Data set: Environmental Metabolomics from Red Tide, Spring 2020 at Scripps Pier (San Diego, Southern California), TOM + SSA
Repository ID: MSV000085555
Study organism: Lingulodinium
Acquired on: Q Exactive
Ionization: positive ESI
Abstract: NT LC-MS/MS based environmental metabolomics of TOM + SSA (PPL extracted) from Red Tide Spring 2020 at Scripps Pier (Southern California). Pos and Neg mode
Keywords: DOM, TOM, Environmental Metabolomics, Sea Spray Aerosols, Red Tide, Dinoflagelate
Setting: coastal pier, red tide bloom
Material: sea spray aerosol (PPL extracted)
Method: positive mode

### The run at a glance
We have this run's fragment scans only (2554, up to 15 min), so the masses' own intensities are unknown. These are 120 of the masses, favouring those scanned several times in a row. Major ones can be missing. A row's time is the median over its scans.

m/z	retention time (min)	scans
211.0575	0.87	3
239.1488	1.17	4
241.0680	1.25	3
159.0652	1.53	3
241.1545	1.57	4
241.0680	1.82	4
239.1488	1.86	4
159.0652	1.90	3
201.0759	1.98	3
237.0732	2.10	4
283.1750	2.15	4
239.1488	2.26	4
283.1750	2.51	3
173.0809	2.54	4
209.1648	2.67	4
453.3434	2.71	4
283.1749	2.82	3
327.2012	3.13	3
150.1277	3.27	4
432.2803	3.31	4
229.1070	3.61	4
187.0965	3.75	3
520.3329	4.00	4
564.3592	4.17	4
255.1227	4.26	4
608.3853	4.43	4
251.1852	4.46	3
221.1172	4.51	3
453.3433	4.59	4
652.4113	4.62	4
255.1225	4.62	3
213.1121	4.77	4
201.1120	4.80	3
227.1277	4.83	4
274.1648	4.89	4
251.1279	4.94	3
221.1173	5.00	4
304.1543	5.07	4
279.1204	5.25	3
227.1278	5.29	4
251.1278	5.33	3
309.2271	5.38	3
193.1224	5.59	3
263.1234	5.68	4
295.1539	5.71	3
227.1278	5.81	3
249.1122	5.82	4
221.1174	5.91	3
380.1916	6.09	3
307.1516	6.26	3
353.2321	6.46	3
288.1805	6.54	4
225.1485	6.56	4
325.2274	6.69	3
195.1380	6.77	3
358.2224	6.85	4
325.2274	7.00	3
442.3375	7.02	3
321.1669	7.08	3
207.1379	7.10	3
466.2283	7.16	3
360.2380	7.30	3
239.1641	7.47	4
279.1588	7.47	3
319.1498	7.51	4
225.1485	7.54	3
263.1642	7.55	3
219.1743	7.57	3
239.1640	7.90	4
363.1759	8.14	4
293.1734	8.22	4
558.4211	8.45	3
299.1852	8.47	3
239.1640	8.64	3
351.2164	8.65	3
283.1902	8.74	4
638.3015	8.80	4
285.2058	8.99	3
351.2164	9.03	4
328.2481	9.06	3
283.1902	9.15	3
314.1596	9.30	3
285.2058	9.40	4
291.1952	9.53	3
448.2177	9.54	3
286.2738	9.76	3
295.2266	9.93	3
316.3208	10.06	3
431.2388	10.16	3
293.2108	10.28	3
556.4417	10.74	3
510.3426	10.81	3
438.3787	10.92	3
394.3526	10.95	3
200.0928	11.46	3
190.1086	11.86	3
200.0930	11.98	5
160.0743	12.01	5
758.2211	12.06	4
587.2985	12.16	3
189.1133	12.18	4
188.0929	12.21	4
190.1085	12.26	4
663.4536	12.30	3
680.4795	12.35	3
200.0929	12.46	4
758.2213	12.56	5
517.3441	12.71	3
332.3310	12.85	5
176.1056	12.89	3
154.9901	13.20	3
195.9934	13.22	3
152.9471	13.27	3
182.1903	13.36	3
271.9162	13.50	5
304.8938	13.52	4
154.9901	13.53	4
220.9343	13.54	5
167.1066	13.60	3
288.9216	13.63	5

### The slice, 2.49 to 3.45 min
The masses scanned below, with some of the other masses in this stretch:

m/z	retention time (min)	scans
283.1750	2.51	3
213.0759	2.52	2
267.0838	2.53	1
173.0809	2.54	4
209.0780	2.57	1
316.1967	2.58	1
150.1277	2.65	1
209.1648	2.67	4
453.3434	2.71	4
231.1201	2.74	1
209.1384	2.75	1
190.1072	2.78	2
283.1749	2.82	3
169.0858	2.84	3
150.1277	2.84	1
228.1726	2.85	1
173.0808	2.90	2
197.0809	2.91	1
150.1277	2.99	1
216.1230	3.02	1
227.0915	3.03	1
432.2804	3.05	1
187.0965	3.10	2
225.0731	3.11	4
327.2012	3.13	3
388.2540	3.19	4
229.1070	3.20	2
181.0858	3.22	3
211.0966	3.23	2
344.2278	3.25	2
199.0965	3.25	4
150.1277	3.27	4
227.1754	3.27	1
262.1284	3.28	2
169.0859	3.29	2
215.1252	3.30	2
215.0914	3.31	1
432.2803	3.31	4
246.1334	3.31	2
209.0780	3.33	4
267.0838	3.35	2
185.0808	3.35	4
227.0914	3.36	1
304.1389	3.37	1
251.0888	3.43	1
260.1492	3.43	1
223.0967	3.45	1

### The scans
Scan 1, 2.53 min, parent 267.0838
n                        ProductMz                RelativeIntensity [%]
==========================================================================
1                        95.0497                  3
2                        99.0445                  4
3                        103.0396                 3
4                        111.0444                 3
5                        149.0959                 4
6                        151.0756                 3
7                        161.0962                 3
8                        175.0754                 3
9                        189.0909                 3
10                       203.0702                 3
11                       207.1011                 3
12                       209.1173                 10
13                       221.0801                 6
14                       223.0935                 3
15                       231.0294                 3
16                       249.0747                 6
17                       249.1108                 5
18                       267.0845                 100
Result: Best ion formula, uncertain: C11H16NaO6+. Estimated probability 0.60.
Peak assignments:
m/z 95.0497 C6H7O+
m/z 99.0445 C5H7O2+
m/z 103.0396 C4H7O3+
m/z 111.0444 C6H7O2+
m/z 151.0756 C9H11O2+
m/z 175.0754 C11H11O2+
m/z 249.0747 C11H14NaO5+
m/z 267.0845 C11H16NaO6+ precursor

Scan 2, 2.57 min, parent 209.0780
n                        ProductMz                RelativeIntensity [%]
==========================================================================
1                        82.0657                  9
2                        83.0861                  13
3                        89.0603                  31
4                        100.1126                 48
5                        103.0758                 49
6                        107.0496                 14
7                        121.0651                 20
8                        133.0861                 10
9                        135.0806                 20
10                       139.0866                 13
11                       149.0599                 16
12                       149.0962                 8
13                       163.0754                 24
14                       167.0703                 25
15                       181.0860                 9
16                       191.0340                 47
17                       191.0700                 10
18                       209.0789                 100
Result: C9H14NaO4+; most likely C9H14O4 as [M+Na]+. No structure assigned. This scan alone may not settle the call. Estimated probability 0.76.
Peak assignments:
m/z 83.0861 C6H11+
m/z 89.0603 C4H9O2+
m/z 103.0758 C5H11O2+
m/z 107.0496 C7H7O+
m/z 121.0651 C8H9O+
m/z 149.0599 C9H9O2+
m/z 167.0703 C9H11O3+
m/z 209.0789 C9H14NaO4+ precursor

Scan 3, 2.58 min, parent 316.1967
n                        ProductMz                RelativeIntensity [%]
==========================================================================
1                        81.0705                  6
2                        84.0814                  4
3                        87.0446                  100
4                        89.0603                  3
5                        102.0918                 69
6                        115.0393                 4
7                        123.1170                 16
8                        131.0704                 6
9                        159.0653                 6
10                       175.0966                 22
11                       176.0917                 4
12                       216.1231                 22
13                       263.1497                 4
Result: Best ion formula, uncertain: C12H30NO8+. Another ion of the same compound would help confirm this. Estimated probability 0.65.
Peak assignments:
m/z 81.0705 C6H9+
m/z 84.0814 C5H10N+
m/z 87.0446 C4H7O2+
m/z 102.0918 C5H12NO+
m/z 115.0393 C5H7O3+
m/z 123.1170 C9H15+
m/z 131.0704 C6H11O3+
m/z 159.0653 C7H11O4+
m/z 216.1231 C10H18NO4+
m/z 263.1497 C12H23O6+

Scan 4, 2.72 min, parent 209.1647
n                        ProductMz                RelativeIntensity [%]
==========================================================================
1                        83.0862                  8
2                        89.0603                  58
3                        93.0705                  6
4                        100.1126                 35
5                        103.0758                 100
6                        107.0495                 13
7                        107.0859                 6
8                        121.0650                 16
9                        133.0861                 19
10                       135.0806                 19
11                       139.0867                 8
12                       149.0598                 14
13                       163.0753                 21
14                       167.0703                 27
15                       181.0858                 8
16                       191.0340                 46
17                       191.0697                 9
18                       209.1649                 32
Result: Best ion formula, uncertain: C12H21N2O+. Some main peaks are unassigned, so the spectrum may be mixed.

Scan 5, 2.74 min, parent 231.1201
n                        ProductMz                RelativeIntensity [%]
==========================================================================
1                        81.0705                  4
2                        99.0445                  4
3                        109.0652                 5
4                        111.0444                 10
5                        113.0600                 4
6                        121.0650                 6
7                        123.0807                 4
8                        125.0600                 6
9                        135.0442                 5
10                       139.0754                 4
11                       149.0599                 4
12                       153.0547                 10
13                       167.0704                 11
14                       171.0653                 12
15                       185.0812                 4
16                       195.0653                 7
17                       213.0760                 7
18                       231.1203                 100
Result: Best ion formula, uncertain: C9H20NaO5+. Estimated probability 0.78.
Peak assignments:
m/z 81.0705 C6H9+
m/z 99.0445 C5H7O2+
m/z 109.0652 C7H9O+
m/z 111.0444 C6H7O2+
m/z 113.0600 C6H9O2+
m/z 121.0650 C8H9O+
m/z 125.0600 C7H9O2+
m/z 139.0754 C8H11O2+
m/z 231.1203 C9H20NaO5+ precursor

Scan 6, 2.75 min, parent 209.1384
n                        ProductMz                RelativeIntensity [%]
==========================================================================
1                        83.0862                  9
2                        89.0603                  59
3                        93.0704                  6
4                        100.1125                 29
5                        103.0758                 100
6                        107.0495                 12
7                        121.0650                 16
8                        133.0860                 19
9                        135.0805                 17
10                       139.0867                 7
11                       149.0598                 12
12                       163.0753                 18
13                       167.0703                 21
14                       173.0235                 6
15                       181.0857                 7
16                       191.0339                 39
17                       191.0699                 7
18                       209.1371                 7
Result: Tentatively COCCOCCOCCOCCO (C9H20O5, [M+H]+). Estimated probability 0.51.
Peak assignments:
m/z 83.0862 C6H11+
m/z 89.0603 C4H9O2+
m/z 93.0704 C7H9+
m/z 103.0758 C5H11O2+
m/z 107.0495 C7H7O+
m/z 121.0650 C8H9O+
m/z 209.1371 C9H21O5+ precursor
Possible structures for C9H20O5 [M+H]+ (probability):
COCCOCCOCCOCCO (0.51)
other (0.49)

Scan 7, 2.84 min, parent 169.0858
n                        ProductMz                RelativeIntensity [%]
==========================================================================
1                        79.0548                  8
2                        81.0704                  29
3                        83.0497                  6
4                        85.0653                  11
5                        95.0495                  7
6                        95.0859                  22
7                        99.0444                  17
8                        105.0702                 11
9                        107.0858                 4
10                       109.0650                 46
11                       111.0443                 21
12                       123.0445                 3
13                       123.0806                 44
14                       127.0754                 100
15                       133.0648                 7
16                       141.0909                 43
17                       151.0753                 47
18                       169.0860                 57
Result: Ion formula C9H13O3+; adduct and structure open. This scan alone may not settle the call. Estimated probability 0.98.
Peak assignments:
m/z 79.0548 C6H7+
m/z 81.0704 C6H9+
m/z 83.0497 C5H7O+
m/z 85.0653 C5H9O+
m/z 95.0495 C6H7O+
m/z 95.0859 C7H11+
m/z 99.0444 C5H7O2+
m/z 105.0702 C8H9+
m/z 109.0650 C7H9O+
m/z 111.0443 C6H7O2+
m/z 127.0754 C7H11O2+
m/z 133.0648 C9H9O+
m/z 141.0909 C8H13O2+
m/z 151.0753 C9H11O2+
m/z 169.0860 C9H13O3+ precursor

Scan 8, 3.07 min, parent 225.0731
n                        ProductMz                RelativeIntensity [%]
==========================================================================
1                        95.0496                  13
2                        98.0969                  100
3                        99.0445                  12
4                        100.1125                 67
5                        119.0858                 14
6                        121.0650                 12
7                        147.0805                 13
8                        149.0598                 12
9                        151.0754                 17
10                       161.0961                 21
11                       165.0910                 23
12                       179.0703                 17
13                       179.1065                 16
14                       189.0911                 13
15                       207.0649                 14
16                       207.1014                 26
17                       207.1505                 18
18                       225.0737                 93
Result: Best ion formula, uncertain: C9H14NaO5+.

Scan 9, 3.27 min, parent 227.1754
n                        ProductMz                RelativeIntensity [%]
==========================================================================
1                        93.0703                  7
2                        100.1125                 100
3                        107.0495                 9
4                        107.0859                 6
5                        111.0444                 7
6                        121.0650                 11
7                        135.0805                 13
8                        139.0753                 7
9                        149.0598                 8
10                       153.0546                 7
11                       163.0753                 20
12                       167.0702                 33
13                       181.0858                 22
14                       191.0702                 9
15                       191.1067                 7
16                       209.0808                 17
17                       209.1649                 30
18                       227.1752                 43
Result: Ion formula C12H23N2O2+; adduct and structure open. Estimated probability 0.95.
Peak assignments:
m/z 93.0703 C7H9+
m/z 100.1125 C6H14N+
m/z 107.0495 C7H7O+
m/z 107.0859 C8H11+
m/z 111.0444 C6H7O2+
m/z 121.0650 C8H9O+
m/z 139.0753 C8H11O2+
m/z 209.1649 C12H21N2O+
m/z 227.1752 C12H23N2O2+ precursor

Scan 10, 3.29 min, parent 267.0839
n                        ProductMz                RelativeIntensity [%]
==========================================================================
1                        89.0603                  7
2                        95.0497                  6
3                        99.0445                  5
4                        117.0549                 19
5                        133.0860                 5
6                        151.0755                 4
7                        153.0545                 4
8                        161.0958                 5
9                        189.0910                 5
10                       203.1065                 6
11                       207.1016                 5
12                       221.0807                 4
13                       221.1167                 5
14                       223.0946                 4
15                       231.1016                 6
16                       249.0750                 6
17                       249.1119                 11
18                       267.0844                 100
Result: C11H16NaO6+; most likely C11H16O6 as [M+Na]+. No structure assigned. Estimated probability 0.93.
Peak assignments:
m/z 89.0603 C4H9O2+
m/z 95.0497 C6H7O+
m/z 99.0445 C5H7O2+
m/z 117.0549 C5H9O3+
m/z 151.0755 C9H11O2+
m/z 153.0545 C8H9O3+
m/z 223.0946 C10H16NaO4+
m/z 267.0844 C11H16NaO6+ precursor

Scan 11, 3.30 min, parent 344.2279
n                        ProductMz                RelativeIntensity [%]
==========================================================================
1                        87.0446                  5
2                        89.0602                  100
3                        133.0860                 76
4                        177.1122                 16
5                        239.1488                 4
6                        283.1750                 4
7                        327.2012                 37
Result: Best structure, with high confidence: heptaethylene glycol, OCCOCCOCCOCCOCCOCCOCCO (C14H30O8, [M+NH4]+). Estimated probability 0.96. Class: Organooxygen compounds.
Peak assignments:
m/z 87.0446 C4H7O2+
m/z 89.0602 C4H9O2+ (*CCOCCO)
m/z 177.1122 C8H17O4+ (*CCOCCOCCOCCO)
m/z 327.2012 C14H31O8+
Possible structures for C14H30O8 [M+NH4]+ (probability):
heptaethylene glycol, OCCOCCOCCOCCOCCOCCOCCO (0.96)
other (0.04)

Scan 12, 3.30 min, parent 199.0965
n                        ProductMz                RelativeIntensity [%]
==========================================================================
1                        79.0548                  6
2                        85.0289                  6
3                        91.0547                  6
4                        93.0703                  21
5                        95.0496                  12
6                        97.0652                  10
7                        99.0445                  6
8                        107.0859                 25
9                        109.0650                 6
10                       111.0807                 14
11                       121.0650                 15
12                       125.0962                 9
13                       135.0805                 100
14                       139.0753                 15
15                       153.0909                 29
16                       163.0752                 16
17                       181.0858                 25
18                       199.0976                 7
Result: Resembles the [M+H]+ spectrum of Hydroxyphenyllactic acid (O=C(O)C(O)Cc1ccc(O)cc1, m/z 183.0652); the precursor differs by +CH4. Ion C10H15O4+, neutral C10H14O4. The formula is firmer than the structure.
Peak assignments:
m/z 79.0548 C6H7+
m/z 85.0289 C4H5O2+
m/z 91.0547 C7H7+
m/z 93.0703 C7H9+
m/z 95.0496 C6H7O+
m/z 97.0652 C6H9O+
m/z 107.0859 C8H11+
m/z 109.0650 C7H9O+
m/z 111.0807 C7H11O+
m/z 121.0650 C8H9O+
m/z 125.0962 C8H13O+
m/z 139.0753 C8H11O2+
m/z 153.0909 C9H13O2+
m/z 163.0752 C10H11O2+
m/z 181.0858 C10H13O3+
m/z 199.0976 C10H15O4+ precursor

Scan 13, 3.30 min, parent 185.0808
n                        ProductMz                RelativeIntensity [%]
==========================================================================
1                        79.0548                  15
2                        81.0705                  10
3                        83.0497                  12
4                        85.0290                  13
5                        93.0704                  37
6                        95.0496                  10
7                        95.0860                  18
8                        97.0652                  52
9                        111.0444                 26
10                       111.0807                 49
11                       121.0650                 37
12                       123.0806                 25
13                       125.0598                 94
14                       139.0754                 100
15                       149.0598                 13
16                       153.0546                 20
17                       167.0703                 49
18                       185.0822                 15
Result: C9H13O4+; most likely C9H12O4 as [M+H]+. No structure assigned. Estimated probability 0.86.
Peak assignments:
m/z 79.0548 C6H7+
m/z 81.0705 C6H9+
m/z 83.0497 C5H7O+
m/z 85.0290 C4H5O2+
m/z 93.0704 C7H9+
m/z 95.0496 C6H7O+
m/z 95.0860 C7H11+
m/z 97.0652 C6H9O+
m/z 111.0444 C6H7O2+
m/z 111.0807 C7H11O+
m/z 121.0650 C8H9O+
m/z 125.0598 C7H9O2+
m/z 139.0754 C8H11O2+
m/z 149.0598 C9H9O2+
m/z 153.0546 C8H9O3+
m/z 167.0703 C9H11O3+
m/z 185.0822 C9H13O4+ precursor

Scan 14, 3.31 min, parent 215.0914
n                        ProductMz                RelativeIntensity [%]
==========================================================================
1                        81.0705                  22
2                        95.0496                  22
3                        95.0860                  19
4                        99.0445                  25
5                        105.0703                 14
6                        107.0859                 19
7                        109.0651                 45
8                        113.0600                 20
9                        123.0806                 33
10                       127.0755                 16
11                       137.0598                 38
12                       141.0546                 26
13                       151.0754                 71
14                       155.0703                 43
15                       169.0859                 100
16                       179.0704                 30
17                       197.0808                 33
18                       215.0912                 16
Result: C10H15O5+; most likely C10H14O5 as [M+H]+. No structure assigned. Estimated probability 0.90.
Peak assignments:
m/z 81.0705 C6H9+
m/z 95.0496 C6H7O+
m/z 95.0860 C7H11+
m/z 99.0445 C5H7O2+
m/z 105.0703 C8H9+
m/z 107.0859 C8H11+
m/z 109.0651 C7H9O+
m/z 113.0600 C6H9O2+
m/z 127.0755 C7H11O2+
m/z 137.0598 C8H9O2+
m/z 141.0546 C7H9O3+
m/z 151.0754 C9H11O2+
m/z 155.0703 C8H11O3+
m/z 169.0859 C9H13O3+
m/z 179.0704 C10H11O3+
m/z 197.0808 C10H13O4+
m/z 215.0912 C10H15O5+ precursor

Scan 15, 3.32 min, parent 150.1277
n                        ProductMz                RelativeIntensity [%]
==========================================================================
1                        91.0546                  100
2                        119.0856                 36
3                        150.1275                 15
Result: Ion formula C10H16N+; adduct and structure open. Estimated probability 1.00. Class: Benzene and substituted derivatives.
Peak assignments:
m/z 91.0546 C7H7+
m/z 119.0856 C9H11+
m/z 150.1275 C10H16N+ precursor

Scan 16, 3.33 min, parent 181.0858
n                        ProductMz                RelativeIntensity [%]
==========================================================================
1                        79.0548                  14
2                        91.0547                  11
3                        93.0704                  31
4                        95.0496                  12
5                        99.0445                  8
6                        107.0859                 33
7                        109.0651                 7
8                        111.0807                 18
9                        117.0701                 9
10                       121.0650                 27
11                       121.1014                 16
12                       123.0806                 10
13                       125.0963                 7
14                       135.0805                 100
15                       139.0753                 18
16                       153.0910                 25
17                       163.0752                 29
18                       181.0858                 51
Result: Level 3: related to the [M+H-H2O]+ ion of 3,4-dihydroxyphenylglycol, OCC(O)c1ccc(O)c(O)c1, with +C2H4 (+28.0313 Da). That gives C10H13O3+. The link is tentative.
Peak assignments:
m/z 79.0548 C6H7+
m/z 93.0704 C7H9+
m/z 95.0496 C6H7O+
m/z 107.0859 C8H11+
m/z 111.0807 C7H11O+
m/z 121.0650 C8H9O+
m/z 125.0963 C8H13O+
m/z 139.0753 C8H11O2+
m/z 153.0910 C9H13O2+
m/z 163.0752 C10H11O2+
m/z 181.0858 C10H13O3+ precursor

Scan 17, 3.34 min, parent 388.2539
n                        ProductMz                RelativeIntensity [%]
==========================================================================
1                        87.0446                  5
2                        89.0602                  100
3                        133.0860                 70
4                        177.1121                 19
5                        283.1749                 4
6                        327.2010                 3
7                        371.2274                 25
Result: Best structure, with high confidence: Octaethylene glycol, OCCOCCOCCOCCOCCOCCOCCOCCO (C16H34O9, [M+NH4]+). Estimated probability 0.91. Class: Organooxygen compounds.
Peak assignments:
m/z 87.0446 C4H7O2+
m/z 89.0602 C4H9O2+ (*CCOCCO)
m/z 177.1121 C8H17O4+ (*CCOCCOCCOCCO)
m/z 371.2274 C16H35O9+
Possible structures for C16H34O9 [M+NH4]+ (probability):
Octaethylene glycol, OCCOCCOCCOCCOCCOCCOCCOCCO (0.91)
other (0.09)

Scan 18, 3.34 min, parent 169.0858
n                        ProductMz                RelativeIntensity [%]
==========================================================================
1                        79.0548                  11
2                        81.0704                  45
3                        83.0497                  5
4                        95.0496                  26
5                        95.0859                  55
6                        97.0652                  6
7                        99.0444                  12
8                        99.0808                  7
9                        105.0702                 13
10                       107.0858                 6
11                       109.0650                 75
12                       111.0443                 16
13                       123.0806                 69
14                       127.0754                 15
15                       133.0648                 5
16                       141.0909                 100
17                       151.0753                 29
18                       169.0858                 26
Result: Ion formula C9H13O3+; adduct and structure open. Estimated probability 1.00.
Peak assignments:
m/z 79.0548 C6H7+
m/z 81.0704 C6H9+
m/z 83.0497 C5H7O+
m/z 95.0496 C6H7O+
m/z 95.0859 C7H11+
m/z 97.0652 C6H9O+
m/z 99.0444 C5H7O2+
m/z 99.0808 C6H11O+
m/z 105.0702 C8H9+
m/z 107.0858 C8H11+
m/z 109.0650 C7H9O+
m/z 111.0443 C6H7O2+
m/z 127.0754 C7H11O2+
m/z 133.0648 C9H9O+
m/z 141.0909 C8H13O2+
m/z 151.0753 C9H11O2+
m/z 169.0858 C9H13O3+ precursor

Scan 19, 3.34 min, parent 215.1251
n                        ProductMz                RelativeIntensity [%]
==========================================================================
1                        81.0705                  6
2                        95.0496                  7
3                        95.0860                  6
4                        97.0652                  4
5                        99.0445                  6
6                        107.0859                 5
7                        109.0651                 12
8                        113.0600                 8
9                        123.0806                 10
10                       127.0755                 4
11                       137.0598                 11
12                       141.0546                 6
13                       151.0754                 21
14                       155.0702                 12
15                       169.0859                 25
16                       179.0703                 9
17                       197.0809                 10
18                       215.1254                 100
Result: Best ion formula, uncertain: C9H20NaO4+. Another ion of the same compound would help confirm this.

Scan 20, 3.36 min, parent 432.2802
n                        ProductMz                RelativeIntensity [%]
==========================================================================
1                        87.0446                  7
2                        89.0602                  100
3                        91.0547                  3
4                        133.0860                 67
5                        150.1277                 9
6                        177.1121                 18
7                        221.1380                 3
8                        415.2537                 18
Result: [M+NH4]+ of C18H38O10, probably Nonaethylene glycol, OCCOCCOCCOCCOCCOCCOCCOCCOCCO. Estimated probability 0.88. Class: Organooxygen compounds.
Peak assignments:
m/z 87.0446 C4H7O2+
m/z 89.0602 C4H9O2+ (*CCOCCO)
m/z 150.1277 C10H16N+
m/z 177.1121 C8H17O4+ (*CCOCCOCCOCCO)
m/z 415.2537 C18H39O10+
Possible structures for C18H38O10 [M+NH4]+ (probability):
Nonaethylene glycol, OCCOCCOCCOCCOCCOCCOCCOCCOCCO (0.88)
other (0.12)

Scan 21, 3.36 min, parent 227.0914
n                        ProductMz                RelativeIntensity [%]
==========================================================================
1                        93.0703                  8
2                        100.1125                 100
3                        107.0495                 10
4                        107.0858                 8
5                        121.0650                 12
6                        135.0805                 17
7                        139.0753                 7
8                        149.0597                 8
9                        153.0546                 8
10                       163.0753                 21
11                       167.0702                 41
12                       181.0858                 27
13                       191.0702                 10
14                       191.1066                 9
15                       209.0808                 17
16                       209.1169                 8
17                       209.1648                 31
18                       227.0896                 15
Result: C11H15O5+; most likely C11H14O5 as [M+H]+. No structure assigned. Estimated probability 0.71.
Peak assignments:
m/z 93.0703 C7H9+
m/z 107.0495 C7H7O+
m/z 107.0858 C8H11+
m/z 121.0650 C8H9O+
m/z 139.0753 C8H11O2+
m/z 149.0597 C9H9O2+
m/z 153.0546 C8H9O3+
m/z 163.0753 C10H11O2+
m/z 167.0702 C9H11O3+
m/z 181.0858 C10H13O3+
m/z 191.0702 C11H11O3+
m/z 209.0808 C11H13O4+
m/z 227.0896 C11H15O5+ precursor

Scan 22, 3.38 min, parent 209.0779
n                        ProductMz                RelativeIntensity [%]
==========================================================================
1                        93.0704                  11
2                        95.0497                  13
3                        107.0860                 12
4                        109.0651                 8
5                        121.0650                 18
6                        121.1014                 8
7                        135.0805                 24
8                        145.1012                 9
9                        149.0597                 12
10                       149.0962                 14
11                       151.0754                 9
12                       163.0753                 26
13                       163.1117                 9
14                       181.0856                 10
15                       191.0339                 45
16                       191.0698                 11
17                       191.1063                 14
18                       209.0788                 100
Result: C9H14NaO4+; most likely C9H14O4 as [M+Na]+. No structure assigned. Another ion of the same compound would help confirm this. Estimated probability 0.81.
Peak assignments:
m/z 93.0704 C7H9+
m/z 95.0497 C6H7O+
m/z 107.0860 C8H11+
m/z 109.0651 C7H9O+
m/z 121.0650 C8H9O+
m/z 149.0597 C9H9O2+
m/z 151.0754 C9H11O2+
m/z 209.0788 C9H14NaO4+ precursor

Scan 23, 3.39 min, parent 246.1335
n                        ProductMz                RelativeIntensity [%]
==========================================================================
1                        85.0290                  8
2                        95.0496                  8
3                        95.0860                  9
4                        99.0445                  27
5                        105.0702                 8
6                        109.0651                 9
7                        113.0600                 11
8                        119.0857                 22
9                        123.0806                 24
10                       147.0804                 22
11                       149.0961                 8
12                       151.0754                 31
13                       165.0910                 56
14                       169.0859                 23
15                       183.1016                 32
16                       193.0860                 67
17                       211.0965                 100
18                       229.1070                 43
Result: Level 3: related to the [M+NH4]+ ion of 2-((1S)-1-Hydroxypentyl)-4-methoxy-2,3-dihydropyran-6-one, CCCCC(O)C1CC(OC)=CC(=O)O1, with +O -H2 (+13.9793 Da). So [M+NH4]+ of C11H16O5. The link is tentative.
Peak assignments:
m/z 85.0290 C4H5O2+
m/z 95.0496 C6H7O+
m/z 95.0860 C7H11+
m/z 99.0445 C5H7O2+
m/z 109.0651 C7H9O+
m/z 113.0600 C6H9O2+
m/z 119.0857 C9H11+
m/z 147.0804 C10H11O+
m/z 151.0754 C9H11O2+
m/z 165.0910 C10H13O2+
m/z 169.0859 C9H13O3+
m/z 183.1016 C10H15O3+
m/z 193.0860 C11H13O3+
m/z 211.0965 C11H15O4+
m/z 229.1070 C11H17O5+

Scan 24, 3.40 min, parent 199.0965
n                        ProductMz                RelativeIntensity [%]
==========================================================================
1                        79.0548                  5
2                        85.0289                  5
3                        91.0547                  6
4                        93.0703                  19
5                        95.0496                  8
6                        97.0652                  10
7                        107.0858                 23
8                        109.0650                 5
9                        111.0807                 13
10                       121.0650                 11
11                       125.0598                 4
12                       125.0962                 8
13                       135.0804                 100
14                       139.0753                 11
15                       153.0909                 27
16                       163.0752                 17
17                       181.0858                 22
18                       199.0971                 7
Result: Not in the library, but it fragments like Hydroxyphenyllactic acid (O=C(O)C(O)Cc1ccc(O)cc1) offset by +16.0313 = +CH4. Likely C10H14O4, observed as [M+H]+. Treat the relationship as a lead only.
Peak assignments:
m/z 79.0548 C6H7+
m/z 85.0289 C4H5O2+
m/z 91.0547 C7H7+
m/z 93.0703 C7H9+
m/z 95.0496 C6H7O+
m/z 97.0652 C6H9O+
m/z 107.0858 C8H11+
m/z 109.0650 C7H9O+
m/z 111.0807 C7H11O+
m/z 121.0650 C8H9O+
m/z 125.0962 C8H13O+
m/z 139.0753 C8H11O2+
m/z 153.0909 C9H13O2+
m/z 163.0752 C10H11O2+
m/z 181.0858 C10H13O3+
m/z 199.0971 C10H15O4+ precursor

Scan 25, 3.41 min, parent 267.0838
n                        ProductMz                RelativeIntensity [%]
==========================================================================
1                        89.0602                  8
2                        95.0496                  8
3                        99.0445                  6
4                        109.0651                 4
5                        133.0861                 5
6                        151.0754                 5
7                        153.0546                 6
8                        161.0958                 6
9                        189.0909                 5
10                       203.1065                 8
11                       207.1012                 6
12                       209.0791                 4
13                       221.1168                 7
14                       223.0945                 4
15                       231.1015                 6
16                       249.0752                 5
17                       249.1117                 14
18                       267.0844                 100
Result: Ion formula C11H16NaO6+; adduct and structure open. Another ion of the same compound would help confirm this. Estimated probability 0.98.
Peak assignments:
m/z 89.0602 C4H9O2+
m/z 95.0496 C6H7O+
m/z 99.0445 C5H7O2+
m/z 109.0651 C7H9O+
m/z 151.0754 C9H11O2+
m/z 153.0546 C8H9O3+
m/z 209.0791 C9H14NaO4+
m/z 223.0945 C10H16NaO4+
m/z 267.0844 C11H16NaO6+ precursor

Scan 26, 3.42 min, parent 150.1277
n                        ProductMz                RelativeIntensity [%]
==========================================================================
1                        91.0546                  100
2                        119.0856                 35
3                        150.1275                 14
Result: Ion formula C10H16N+; adduct and structure open. Estimated probability 1.00. Class: Benzene and substituted derivatives.
Peak assignments:
m/z 91.0546 C7H7+
m/z 119.0856 C9H11+
m/z 150.1275 C10H16N+ precursor

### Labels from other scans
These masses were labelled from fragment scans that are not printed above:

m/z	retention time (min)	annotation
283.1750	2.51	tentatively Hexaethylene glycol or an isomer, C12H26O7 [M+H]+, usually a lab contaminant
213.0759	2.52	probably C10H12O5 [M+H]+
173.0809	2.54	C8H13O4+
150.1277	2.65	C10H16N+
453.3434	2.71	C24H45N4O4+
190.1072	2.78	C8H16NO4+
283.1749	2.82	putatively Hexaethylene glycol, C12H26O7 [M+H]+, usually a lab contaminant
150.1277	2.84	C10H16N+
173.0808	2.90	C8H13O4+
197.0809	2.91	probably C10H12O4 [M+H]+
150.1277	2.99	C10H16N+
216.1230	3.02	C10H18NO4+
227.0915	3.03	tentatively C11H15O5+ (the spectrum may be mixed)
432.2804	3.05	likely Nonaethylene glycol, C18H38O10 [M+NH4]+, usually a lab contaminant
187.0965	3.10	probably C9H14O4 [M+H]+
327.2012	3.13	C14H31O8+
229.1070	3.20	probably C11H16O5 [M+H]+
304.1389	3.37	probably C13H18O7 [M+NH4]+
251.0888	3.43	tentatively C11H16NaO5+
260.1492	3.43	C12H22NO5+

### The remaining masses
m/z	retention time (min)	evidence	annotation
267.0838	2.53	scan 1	tentatively C11H16NaO6+
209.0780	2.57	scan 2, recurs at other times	probably C9H14O4 [M+Na]+ (perhaps background, or a peak's tail)
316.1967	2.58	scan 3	tentatively C12H30NO8+
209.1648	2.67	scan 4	tentatively C12H21N2O+ (the spectrum may be mixed)
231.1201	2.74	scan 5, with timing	probably [M+Na]+ of the molecule that gives 209.1384 (tentatively COCCOCCOCCOCCO), usually a lab contaminant
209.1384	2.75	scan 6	tentatively COCCOCCOCCOCCO, C9H20O5 [M+H]+, usually a lab contaminant
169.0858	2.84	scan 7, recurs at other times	probably C9H13O3+ (perhaps background, or a peak's tail)
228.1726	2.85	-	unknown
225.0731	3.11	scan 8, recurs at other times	tentatively C9H14NaO5+ (perhaps background, or a peak's tail)
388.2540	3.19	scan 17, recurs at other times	Octaethylene glycol, C16H34O9 [M+NH4]+, usually a lab contaminant (perhaps background, or a peak's tail)
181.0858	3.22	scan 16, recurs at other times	C10H13O3+ (perhaps background, or a peak's tail)
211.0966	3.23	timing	probably [M+H-H2O]+ of the molecule that gives 246.1334 (C11H16O5)
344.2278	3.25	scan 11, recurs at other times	heptaethylene glycol, C14H30O8 [M+NH4]+, usually a lab contaminant (perhaps background, or a peak's tail)
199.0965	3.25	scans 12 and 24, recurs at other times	probably C10H14O4 [M+H]+ (perhaps background, or a peak's tail)
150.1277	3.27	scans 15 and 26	C10H16N+
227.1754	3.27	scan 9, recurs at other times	C12H23N2O2+ (perhaps background, or a peak's tail)
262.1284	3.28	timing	probably [M+NH4]+ of the molecule that gives 267.0838 (C11H16O6)
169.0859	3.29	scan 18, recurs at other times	C9H13O3+ (perhaps background, or a peak's tail)
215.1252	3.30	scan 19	tentatively C9H20NaO4+
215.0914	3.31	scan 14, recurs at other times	probably C10H14O5 [M+H]+ (perhaps background, or a peak's tail)
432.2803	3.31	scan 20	likely Nonaethylene glycol, C18H38O10 [M+NH4]+, usually a lab contaminant
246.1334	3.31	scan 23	probably C11H16O5 [M+NH4]+
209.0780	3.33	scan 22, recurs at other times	probably C9H14O4 [M+Na]+ (perhaps background, or a peak's tail)
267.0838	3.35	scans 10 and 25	probably C11H16O6 [M+Na]+
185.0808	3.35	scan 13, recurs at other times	probably C9H12O4 [M+H]+ (perhaps background, or a peak's tail)
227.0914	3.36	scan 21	probably C11H14O5 [M+H]+
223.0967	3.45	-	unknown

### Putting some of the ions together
- At 2.75 min, 2 masses probably come from one molecule, tentatively COCCOCCOCCOCCO (C9H20O5), usually a lab contaminant: 209.1384 [M+H]+ and 231.1201 [M+Na]+.
- At 3.31 min, 2 masses probably come from one molecule, C11H16O5: 246.1334 [M+NH4]+ and 211.0966 [M+H-H2O]+.
- At 3.35 min, 2 masses probably come from one molecule, C11H16O6: 267.0838 [M+Na]+ and 262.1284 [M+NH4]+.